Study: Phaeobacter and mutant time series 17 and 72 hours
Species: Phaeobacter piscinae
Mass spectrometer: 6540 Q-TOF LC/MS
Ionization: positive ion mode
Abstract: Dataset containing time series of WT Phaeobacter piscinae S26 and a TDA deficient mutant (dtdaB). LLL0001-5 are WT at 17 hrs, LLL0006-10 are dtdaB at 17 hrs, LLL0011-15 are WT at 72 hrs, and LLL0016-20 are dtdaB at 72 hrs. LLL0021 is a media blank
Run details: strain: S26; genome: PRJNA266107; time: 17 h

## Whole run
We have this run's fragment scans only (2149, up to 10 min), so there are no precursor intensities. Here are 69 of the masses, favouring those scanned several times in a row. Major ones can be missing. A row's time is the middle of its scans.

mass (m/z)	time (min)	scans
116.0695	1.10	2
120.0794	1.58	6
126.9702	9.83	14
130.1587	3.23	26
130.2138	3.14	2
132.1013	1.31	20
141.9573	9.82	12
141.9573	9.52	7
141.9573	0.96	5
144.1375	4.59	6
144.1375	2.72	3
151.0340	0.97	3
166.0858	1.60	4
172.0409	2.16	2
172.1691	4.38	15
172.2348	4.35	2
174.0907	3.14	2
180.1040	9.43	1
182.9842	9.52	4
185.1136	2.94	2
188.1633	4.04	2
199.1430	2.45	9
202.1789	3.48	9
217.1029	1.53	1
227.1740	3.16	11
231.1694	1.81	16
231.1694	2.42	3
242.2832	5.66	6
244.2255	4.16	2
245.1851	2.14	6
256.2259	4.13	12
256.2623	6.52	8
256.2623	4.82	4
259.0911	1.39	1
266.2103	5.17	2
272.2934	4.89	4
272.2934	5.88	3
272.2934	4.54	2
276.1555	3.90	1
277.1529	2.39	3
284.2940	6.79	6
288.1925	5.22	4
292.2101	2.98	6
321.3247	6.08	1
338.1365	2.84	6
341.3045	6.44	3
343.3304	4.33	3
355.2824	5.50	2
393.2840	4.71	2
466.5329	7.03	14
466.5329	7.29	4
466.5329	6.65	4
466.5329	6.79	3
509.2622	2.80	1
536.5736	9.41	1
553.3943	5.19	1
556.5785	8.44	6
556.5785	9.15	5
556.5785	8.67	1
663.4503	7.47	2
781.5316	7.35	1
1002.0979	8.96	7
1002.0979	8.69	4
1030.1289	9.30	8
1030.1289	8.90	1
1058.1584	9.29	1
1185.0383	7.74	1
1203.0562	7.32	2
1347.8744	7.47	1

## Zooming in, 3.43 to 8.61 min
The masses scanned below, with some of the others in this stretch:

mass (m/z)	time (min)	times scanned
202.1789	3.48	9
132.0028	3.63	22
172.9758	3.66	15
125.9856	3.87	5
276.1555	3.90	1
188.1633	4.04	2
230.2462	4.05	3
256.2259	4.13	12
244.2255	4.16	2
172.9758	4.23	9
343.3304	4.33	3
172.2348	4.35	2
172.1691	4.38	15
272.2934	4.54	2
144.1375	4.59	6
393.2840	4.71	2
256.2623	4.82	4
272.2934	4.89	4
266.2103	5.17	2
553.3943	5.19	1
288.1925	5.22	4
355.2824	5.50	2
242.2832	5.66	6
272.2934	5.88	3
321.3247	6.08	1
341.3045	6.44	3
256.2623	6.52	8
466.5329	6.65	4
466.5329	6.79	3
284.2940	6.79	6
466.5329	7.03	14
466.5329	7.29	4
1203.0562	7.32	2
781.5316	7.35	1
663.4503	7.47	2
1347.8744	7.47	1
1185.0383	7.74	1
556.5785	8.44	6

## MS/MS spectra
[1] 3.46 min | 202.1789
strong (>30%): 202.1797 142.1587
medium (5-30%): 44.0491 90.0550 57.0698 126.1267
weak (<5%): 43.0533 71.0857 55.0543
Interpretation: C11H24NO2+; most likely C11H23NO2 as [M+H]+. No structure assigned. Estimated probability 0.99. Likely class: Carboxylic acids and derivatives.
Annotated peaks: 43.0533 = C3H7+; 44.0491 = C2H6N+; 57.0698 = C4H9+; 71.0857 = C5H11+; 90.0550 = C3H8NO2+; 126.1267 = C8H16N+ (loss of C3H8O2); 142.1587 = C9H20N+ (loss of C2H4O2); 202.1797 = precursor
Ranked candidates for C11H23NO2 [M+H]+: 3-(octylamino)propanoic acid, CCCCCCCCNCCC(=O)O 19%; methyl 2-(octylamino)acetate, CCCCCCCCNCC(=O)OC 7%; something else 74%

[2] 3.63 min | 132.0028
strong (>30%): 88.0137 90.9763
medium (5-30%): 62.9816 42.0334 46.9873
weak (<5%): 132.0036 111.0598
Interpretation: Reads as inorganic or metal-containing ion. A better scan would help confirm this. Estimated probability 0.78.

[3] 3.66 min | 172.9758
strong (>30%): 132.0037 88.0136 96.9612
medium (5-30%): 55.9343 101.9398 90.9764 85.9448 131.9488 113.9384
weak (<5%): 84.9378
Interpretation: Reads as inorganic or metal-containing ion. Estimated probability 0.80.

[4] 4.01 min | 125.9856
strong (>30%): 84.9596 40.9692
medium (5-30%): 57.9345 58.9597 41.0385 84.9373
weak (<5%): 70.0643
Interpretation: Reads as inorganic or metal-containing ion. A better scan would help confirm this. Estimated probability 0.70.

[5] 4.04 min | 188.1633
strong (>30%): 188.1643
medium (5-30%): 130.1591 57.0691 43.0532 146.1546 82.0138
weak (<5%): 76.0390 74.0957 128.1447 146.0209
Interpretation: C10H22NO2+; most likely C10H21NO2 as [M+H]+. No structure assigned. Estimated probability 0.95.
Annotated peaks: 43.0532 = C3H7+; 57.0691 = C4H9+; 74.0957 = C4H12N+; 76.0390 = C2H6NO2+; 130.1591 = C8H20N+ (loss of C2H2O2); 146.1546 = C8H20NO+ (loss of C2H2O); 188.1643 = precursor
Ranked candidates for C10H21NO2 [M+H]+: 2-hydroxy-N-octylacetamide, CCCCCCCCNC(=O)CO 39%; something else 61%

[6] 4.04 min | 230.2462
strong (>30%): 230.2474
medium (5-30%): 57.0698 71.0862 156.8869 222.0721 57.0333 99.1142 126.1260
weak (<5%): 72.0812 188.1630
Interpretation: The ion is C14H32NO+. Estimated probability 0.91.
Annotated peaks: 57.0333 = C3H5O+; 57.0698 = C4H9+; 71.0862 = C5H11+; 72.0812 = C4H10N+; 230.2474 = precursor

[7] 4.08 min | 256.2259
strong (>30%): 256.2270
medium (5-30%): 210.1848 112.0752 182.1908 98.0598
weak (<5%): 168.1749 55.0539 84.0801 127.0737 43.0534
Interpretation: C15H30NO2+; most likely C15H29NO2 as [M+H]+. No structure assigned. Estimated probability 0.99.
Annotated peaks: 43.0534 = C3H7+; 55.0539 = C4H7+; 84.0801 = C5H10N+; 98.0598 = C5H8NO+; 112.0752 = C6H10NO+; 168.1749 = C11H22N+ (loss of C4H8O2); 182.1908 = C12H24N+ (loss of C3H6O2); 210.1848 = C13H24NO+ (loss of C2H6O); 256.2270 = precursor
Ranked candidates for C15H29NO2 [M+H]+: CCCCCCCCNC(=CC(=O)OCC)CC (in silico) 7%; CCCCCCCCNC(C)=C(C)C(=O)OCC (in silico) 3%; something else 90%

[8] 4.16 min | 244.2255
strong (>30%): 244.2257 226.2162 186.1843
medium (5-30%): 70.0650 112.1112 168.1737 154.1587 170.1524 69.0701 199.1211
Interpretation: C14H30NO2+; most likely C14H29NO2 as [M+H]+. No structure assigned. Estimated probability 0.93.
Annotated peaks: 69.0701 = C5H9+; 70.0650 = C4H8N+; 112.1112 = C7H14N+; 154.1587 = C10H20N+ (loss of C4H10O2); 168.1737 = C11H22N+ (loss of C3H8O2); 186.1843 = C11H24NO+ (loss of C3H6O); 226.2162 = C14H28NO+ (loss of H2O); 244.2257 = precursor

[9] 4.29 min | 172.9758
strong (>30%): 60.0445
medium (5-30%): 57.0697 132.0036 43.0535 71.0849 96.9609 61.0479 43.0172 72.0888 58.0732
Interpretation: Reads as inorganic or metal-containing ion. A better scan would help confirm this. Estimated probability 0.77.

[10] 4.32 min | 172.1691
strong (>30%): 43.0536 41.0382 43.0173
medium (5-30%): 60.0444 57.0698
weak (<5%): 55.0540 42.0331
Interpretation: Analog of N-Octyl-2-pyrrolidone (CCCCCCCCN1CCCC1=O); mass difference -26.0157, -C2H2. 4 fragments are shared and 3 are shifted. Ion C10H22NO+, neutral C10H21NO. Reads as C2H2 fewer. The formula is firmer than the structure.
Annotated peaks: 41.0382 = C3H5+; 42.0331 = C2H4N+; 43.0173 = C2H3O+; 43.0536 = C3H7+; 55.0540 = C4H7+; 57.0698 = C4H9+; 60.0444 = C2H6NO+

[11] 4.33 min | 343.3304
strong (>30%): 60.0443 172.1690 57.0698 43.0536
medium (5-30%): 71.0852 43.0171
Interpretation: The ion is C20H43N2O2+. Estimated probability 1.00. Likely class: Carboxylic acids and derivatives.
Annotated peaks: 43.0171 = C2H3O+; 43.0536 = C3H7+; 57.0698 = C4H9+; 60.0443 = C2H6NO+; 71.0852 = C5H11+; 172.1690 = C10H22NO+

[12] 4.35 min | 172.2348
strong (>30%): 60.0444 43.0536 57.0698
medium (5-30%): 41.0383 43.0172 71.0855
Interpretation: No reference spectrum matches. No formula scored well.

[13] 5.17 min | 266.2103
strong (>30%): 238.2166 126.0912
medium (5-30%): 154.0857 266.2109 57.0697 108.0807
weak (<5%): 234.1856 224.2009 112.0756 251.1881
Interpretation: The ion is C16H28NO2+. Estimated probability 0.99.
Annotated peaks: 57.0697 = C4H9+; 108.0807 = C7H10N+; 126.0912 = C7H12NO+; 154.0857 = C8H12NO2+; 224.2009 = C14H26NO+ (loss of C2H2O); 234.1856 = C15H24NO+ (loss of CH4O); 238.2166 = C15H28NO+ (loss of CO); 266.2109 = precursor

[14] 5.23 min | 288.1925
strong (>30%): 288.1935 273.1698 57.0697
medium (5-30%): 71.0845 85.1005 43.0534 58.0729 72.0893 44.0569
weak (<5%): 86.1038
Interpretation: The ion is C16H27NNaO2+. This ion alone may not settle the call. Estimated probability 0.97.
Annotated peaks: 43.0534 = C3H7+; 57.0697 = C4H9+; 71.0845 = C5H11+; 85.1005 = C6H13+; 273.1698 = C15H24NNaO2+•; 288.1935 = precursor

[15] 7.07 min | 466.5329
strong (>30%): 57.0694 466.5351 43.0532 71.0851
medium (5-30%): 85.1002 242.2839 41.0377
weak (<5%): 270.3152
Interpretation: The ion is C32H68N+. Estimated probability 1.00. Likely class: Organonitrogen compounds.
Annotated peaks: 41.0377 = C3H5+; 43.0532 = C3H7+; 57.0694 = C4H9+; 71.0851 = C5H11+; 85.1002 = C6H13+; 242.2839 = C16H36N+; 466.5351 = precursor

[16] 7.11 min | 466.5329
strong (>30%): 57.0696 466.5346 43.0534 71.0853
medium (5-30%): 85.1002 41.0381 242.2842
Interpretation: The ion is C32H68N+. Estimated probability 1.00. Likely class: Organonitrogen compounds.
Annotated peaks: 41.0381 = C3H5+; 43.0534 = C3H7+; 57.0696 = C4H9+; 71.0853 = C5H11+; 85.1002 = C6H13+; 242.2842 = C16H36N+; 466.5346 = precursor

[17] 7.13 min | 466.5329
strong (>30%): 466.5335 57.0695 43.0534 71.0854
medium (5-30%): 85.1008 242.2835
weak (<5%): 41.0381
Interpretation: The ion is C32H68N+. Estimated probability 1.00. Likely class: Organonitrogen compounds.
Annotated peaks: 41.0381 = C3H5+; 43.0534 = C3H7+; 57.0695 = C4H9+; 71.0854 = C5H11+; 85.1008 = C6H13+; 242.2835 = C16H36N+; 466.5335 = precursor

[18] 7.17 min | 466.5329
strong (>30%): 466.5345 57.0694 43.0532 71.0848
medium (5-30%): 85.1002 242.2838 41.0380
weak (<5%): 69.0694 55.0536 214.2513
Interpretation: The ion is C32H68N+. Estimated probability 1.00. Likely class: Organonitrogen compounds.
Annotated peaks: 41.0380 = C3H5+; 43.0532 = C3H7+; 57.0694 = C4H9+; 71.0848 = C5H11+; 85.1002 = C6H13+; 242.2838 = C16H36N+; 466.5345 = precursor

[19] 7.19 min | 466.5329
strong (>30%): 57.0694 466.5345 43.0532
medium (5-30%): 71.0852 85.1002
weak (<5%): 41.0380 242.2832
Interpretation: The ion is C32H68N+. Estimated probability 1.00. Likely class: Organonitrogen compounds.
Annotated peaks: 43.0532 = C3H7+; 57.0694 = C4H9+; 71.0852 = C5H11+; 85.1002 = C6H13+; 466.5345 = precursor

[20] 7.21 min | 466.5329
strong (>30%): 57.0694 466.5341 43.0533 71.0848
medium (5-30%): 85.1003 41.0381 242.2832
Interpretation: The ion is C32H68N+. Estimated probability 1.00. Likely class: Organonitrogen compounds.
Annotated peaks: 41.0381 = C3H5+; 43.0533 = C3H7+; 57.0694 = C4H9+; 71.0848 = C5H11+; 85.1003 = C6H13+; 242.2832 = C16H36N+; 466.5341 = precursor

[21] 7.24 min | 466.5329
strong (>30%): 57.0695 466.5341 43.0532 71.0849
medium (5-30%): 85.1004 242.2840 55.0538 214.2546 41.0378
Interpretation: The ion is C32H68N+. Estimated probability 1.00. Likely class: Organonitrogen compounds.
Annotated peaks: 41.0378 = C3H5+; 43.0532 = C3H7+; 55.0538 = C4H7+; 57.0695 = C4H9+; 71.0849 = C5H11+; 85.1004 = C6H13+; 242.2840 = C16H36N+; 466.5341 = precursor

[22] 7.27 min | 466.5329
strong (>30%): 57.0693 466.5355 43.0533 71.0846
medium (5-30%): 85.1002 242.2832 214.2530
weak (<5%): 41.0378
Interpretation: The ion is C32H68N+. Estimated probability 1.00. Likely class: Organonitrogen compounds.
Annotated peaks: 43.0533 = C3H7+; 57.0693 = C4H9+; 71.0846 = C5H11+; 85.1002 = C6H13+; 214.2530 = C14H32N+; 242.2832 = C16H36N+; 466.5355 = precursor

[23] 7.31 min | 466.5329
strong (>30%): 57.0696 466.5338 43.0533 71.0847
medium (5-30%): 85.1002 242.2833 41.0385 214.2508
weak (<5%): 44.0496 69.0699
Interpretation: The ion is C32H68N+. Estimated probability 1.00. Likely class: Organonitrogen compounds.
Annotated peaks: 41.0385 = C3H5+; 43.0533 = C3H7+; 44.0496 = C2H6N+; 57.0696 = C4H9+; 71.0847 = C5H11+; 85.1002 = C6H13+; 242.2833 = C16H36N+; 466.5338 = precursor

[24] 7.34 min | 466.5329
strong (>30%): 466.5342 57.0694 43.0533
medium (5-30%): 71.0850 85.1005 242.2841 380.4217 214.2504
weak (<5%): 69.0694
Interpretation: The ion is C32H68N+. Estimated probability 1.00. Likely class: Organonitrogen compounds.
Annotated peaks: 43.0533 = C3H7+; 57.0694 = C4H9+; 71.0850 = C5H11+; 85.1005 = C6H13+; 242.2841 = C16H36N+; 466.5342 = precursor

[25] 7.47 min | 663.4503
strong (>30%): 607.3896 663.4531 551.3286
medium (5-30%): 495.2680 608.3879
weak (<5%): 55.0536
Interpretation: C42H63O4P, [M+H]+: Tris(2,4-di-tert-butylphenyl)phosphate or an isomer (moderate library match). CC(C)(C)c1ccc(OP(=O)(Oc2ccc(C(C)(C)C)cc2C(C)(C)C)Oc2ccc(C(C)(C)C)cc2C(C)(C)C)c(C(C)(C)C)c1. Class: Organic acids and derivatives > Organic phosphoric acids and derivatives.
Annotated peaks: 495.2680 = C30H40O4P+; 551.3286 = C34H48O4P+; 607.3896 = C38H56O4P+ (loss of C4H8); 663.4531 = precursor

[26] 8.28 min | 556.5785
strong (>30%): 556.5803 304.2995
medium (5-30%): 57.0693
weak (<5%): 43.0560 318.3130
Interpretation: C39H74N+; most likely C39H74N as [M]+. No structure assigned. Estimated probability 0.96. Likely class: Pyridines and derivatives.
Annotated peaks: 57.0693 = C4H9+; 304.2995 = C21H38N+; 318.3130 = C22H40N+; 556.5803 = precursor
Ranked candidates for C39H74N [M]+: 4-hexadecyl-1-octadecylpyridin-1-ium, CCCCCCCCCCCCCCCCCC[n+]1ccc(CCCCCCCCCCCCCCCC)cc1 13%; 3-hexadecyl-1-octadecylpyridin-1-ium, CCCCCCCCCCCCCCCCCC[n+]1cccc(CCCCCCCCCCCCCCCC)c1 9%; 1-octadecyl-3,4-dioctylpyridin-1-ium, CCCCCCCCCCCCCCCCCC[n+]1ccc(CCCCCCCC)c(CCCCCCCC)c1 6%; 2-hexadecyl-1-octadecylpyridin-1-ium, CCCCCCCCCCCCCCCCCC[n+]1ccccc1CCCCCCCCCCCCCCCC 5%; something else 67%

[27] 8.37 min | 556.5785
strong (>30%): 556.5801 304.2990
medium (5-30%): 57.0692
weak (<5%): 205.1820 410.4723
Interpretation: The ion is C39H74N+. Estimated probability 0.97. Likely class: Pyridines and derivatives.
Annotated peaks: 57.0692 = C4H9+; 205.1820 = C14H23N+•; 304.2990 = C21H38N+; 410.4723 = C28H60N+; 556.5801 = precursor
Ranked candidates for C39H74N [M]+: 3-hexadecyl-1-octadecylpyridin-1-ium, CCCCCCCCCCCCCCCCCC[n+]1cccc(CCCCCCCCCCCCCCCC)c1 28%; 1-octadecyl-3,5-dioctylpyridin-1-ium, CCCCCCCCCCCCCCCCCC[n+]1cc(CCCCCCCC)cc(CCCCCCCC)c1 13%; 1-octadecyl-3,4-dioctylpyridin-1-ium, CCCCCCCCCCCCCCCCCC[n+]1ccc(CCCCCCCC)c(CCCCCCCC)c1 11%; 4-hexadecyl-1-octadecylpyridin-1-ium, CCCCCCCCCCCCCCCCCC[n+]1ccc(CCCCCCCCCCCCCCCC)cc1 8%; 1-octadecyl-2,3-dioctylpyridin-1-ium, CCCCCCCCCCCCCCCCCC[n+]1cccc(CCCCCCCC)c1CCCCCCCC 7%; something else 33%

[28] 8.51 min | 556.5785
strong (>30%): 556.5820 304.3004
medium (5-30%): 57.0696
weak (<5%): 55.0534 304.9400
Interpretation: C39H74N+; most likely C39H74N as [M]+. No structure assigned. Estimated probability 0.96. Likely class: Pyridines and derivatives.
Annotated peaks: 55.0534 = C4H7+; 57.0696 = C4H9+; 304.3004 = C21H38N+; 556.5820 = precursor
Ranked candidates for C39H74N [M]+: 4-hexadecyl-1-octadecylpyridin-1-ium, CCCCCCCCCCCCCCCCCC[n+]1ccc(CCCCCCCCCCCCCCCC)cc1 13%; 3-hexadecyl-1-octadecylpyridin-1-ium, CCCCCCCCCCCCCCCCCC[n+]1cccc(CCCCCCCCCCCCCCCC)c1 9%; 1-octadecyl-3,4-dioctylpyridin-1-ium, CCCCCCCCCCCCCCCCCC[n+]1ccc(CCCCCCCC)c(CCCCCCCC)c1 6%; 2-hexadecyl-1-octadecylpyridin-1-ium, CCCCCCCCCCCCCCCCCC[n+]1ccccc1CCCCCCCCCCCCCCCC 5%; something else 67%

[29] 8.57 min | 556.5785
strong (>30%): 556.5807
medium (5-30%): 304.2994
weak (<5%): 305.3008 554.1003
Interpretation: The ion is C39H74N+. Estimated probability 0.93. Likely class: Pyridines and derivatives.
Annotated peaks: 304.2994 = C21H38N+; 556.5807 = precursor
Ranked candidates for C39H74N [M]+: 1-octadecyl-2,3-dioctylpyridin-1-ium, CCCCCCCCCCCCCCCCCC[n+]1cccc(CCCCCCCC)c1CCCCCCCC 26%; 1-octadecyl-3,5-dioctylpyridin-1-ium, CCCCCCCCCCCCCCCCCC[n+]1cc(CCCCCCCC)cc(CCCCCCCC)c1 10%; 2-hexadecyl-1-octadecylpyridin-1-ium, CCCCCCCCCCCCCCCCCC[n+]1ccccc1CCCCCCCCCCCCCCCC 8%; 1-octadecyl-3,4-dioctylpyridin-1-ium, CCCCCCCCCCCCCCCCCC[n+]1ccc(CCCCCCCC)c(CCCCCCCC)c1 6%; 4-hexadecyl-1-octadecylpyridin-1-ium, CCCCCCCCCCCCCCCCCC[n+]1ccc(CCCCCCCCCCCCCCCC)cc1 6%; something else 44%

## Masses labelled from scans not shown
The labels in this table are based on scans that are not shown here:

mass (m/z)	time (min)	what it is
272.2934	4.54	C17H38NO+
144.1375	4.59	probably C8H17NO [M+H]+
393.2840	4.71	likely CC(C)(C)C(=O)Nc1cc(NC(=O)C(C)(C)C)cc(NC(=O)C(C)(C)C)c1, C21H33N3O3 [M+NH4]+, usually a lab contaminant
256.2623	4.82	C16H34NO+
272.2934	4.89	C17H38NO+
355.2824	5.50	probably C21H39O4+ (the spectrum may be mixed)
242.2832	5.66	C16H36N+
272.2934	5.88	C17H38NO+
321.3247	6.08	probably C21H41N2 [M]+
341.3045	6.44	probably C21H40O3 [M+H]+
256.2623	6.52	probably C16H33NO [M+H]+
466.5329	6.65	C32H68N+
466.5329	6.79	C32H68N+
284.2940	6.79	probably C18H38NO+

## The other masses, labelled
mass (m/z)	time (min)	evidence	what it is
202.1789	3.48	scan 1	probably C11H23NO2 [M+H]+
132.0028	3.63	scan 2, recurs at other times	probably an inorganic or metal-containing ion (perhaps background, or a peak's tail)
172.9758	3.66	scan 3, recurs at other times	probably an inorganic or metal-containing ion (perhaps background, or a peak's tail)
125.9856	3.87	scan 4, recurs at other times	probably an inorganic or metal-containing ion (perhaps background, or a peak's tail)
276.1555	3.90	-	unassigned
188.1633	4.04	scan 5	probably C10H21NO2 [M+H]+
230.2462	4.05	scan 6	C14H32NO+
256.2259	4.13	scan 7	probably C15H29NO2 [M+H]+
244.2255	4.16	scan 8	probably C14H29NO2 [M+H]+
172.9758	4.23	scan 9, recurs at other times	probably an inorganic or metal-containing ion (perhaps background, or a peak's tail)
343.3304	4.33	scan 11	C20H43N2O2+
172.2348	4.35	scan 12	unassigned
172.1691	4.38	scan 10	C10H22NO+
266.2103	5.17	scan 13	C16H28NO2+
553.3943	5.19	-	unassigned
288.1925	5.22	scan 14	probably C16H27NNaO2+
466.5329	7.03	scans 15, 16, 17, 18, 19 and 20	C32H68N+
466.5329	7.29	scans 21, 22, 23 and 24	C32H68N+
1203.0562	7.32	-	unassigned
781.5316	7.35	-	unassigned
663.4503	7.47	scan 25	tentatively Tris(2,4-di-tert-butylphenyl)phosphate or an isomer, C42H63O4P [M+H]+, usually a lab contaminant
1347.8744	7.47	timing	probably [2M+Na]+ of the molecule that gives 663.4503 (tentatively Tris(2,4-di-tert-butylphenyl)phosphate or an isomer), usually a lab contaminant
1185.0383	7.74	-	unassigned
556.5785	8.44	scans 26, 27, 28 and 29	probably C39H74N [M]+

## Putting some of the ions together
- At 7.47 min, 2 masses probably come from one molecule, tentatively Tris(2,4-di-tert-butylphenyl)phosphate or an isomer (C42H63O4P), usually a lab contaminant: 663.4503 [M+H]+ and 1347.8744 [2M+Na]+.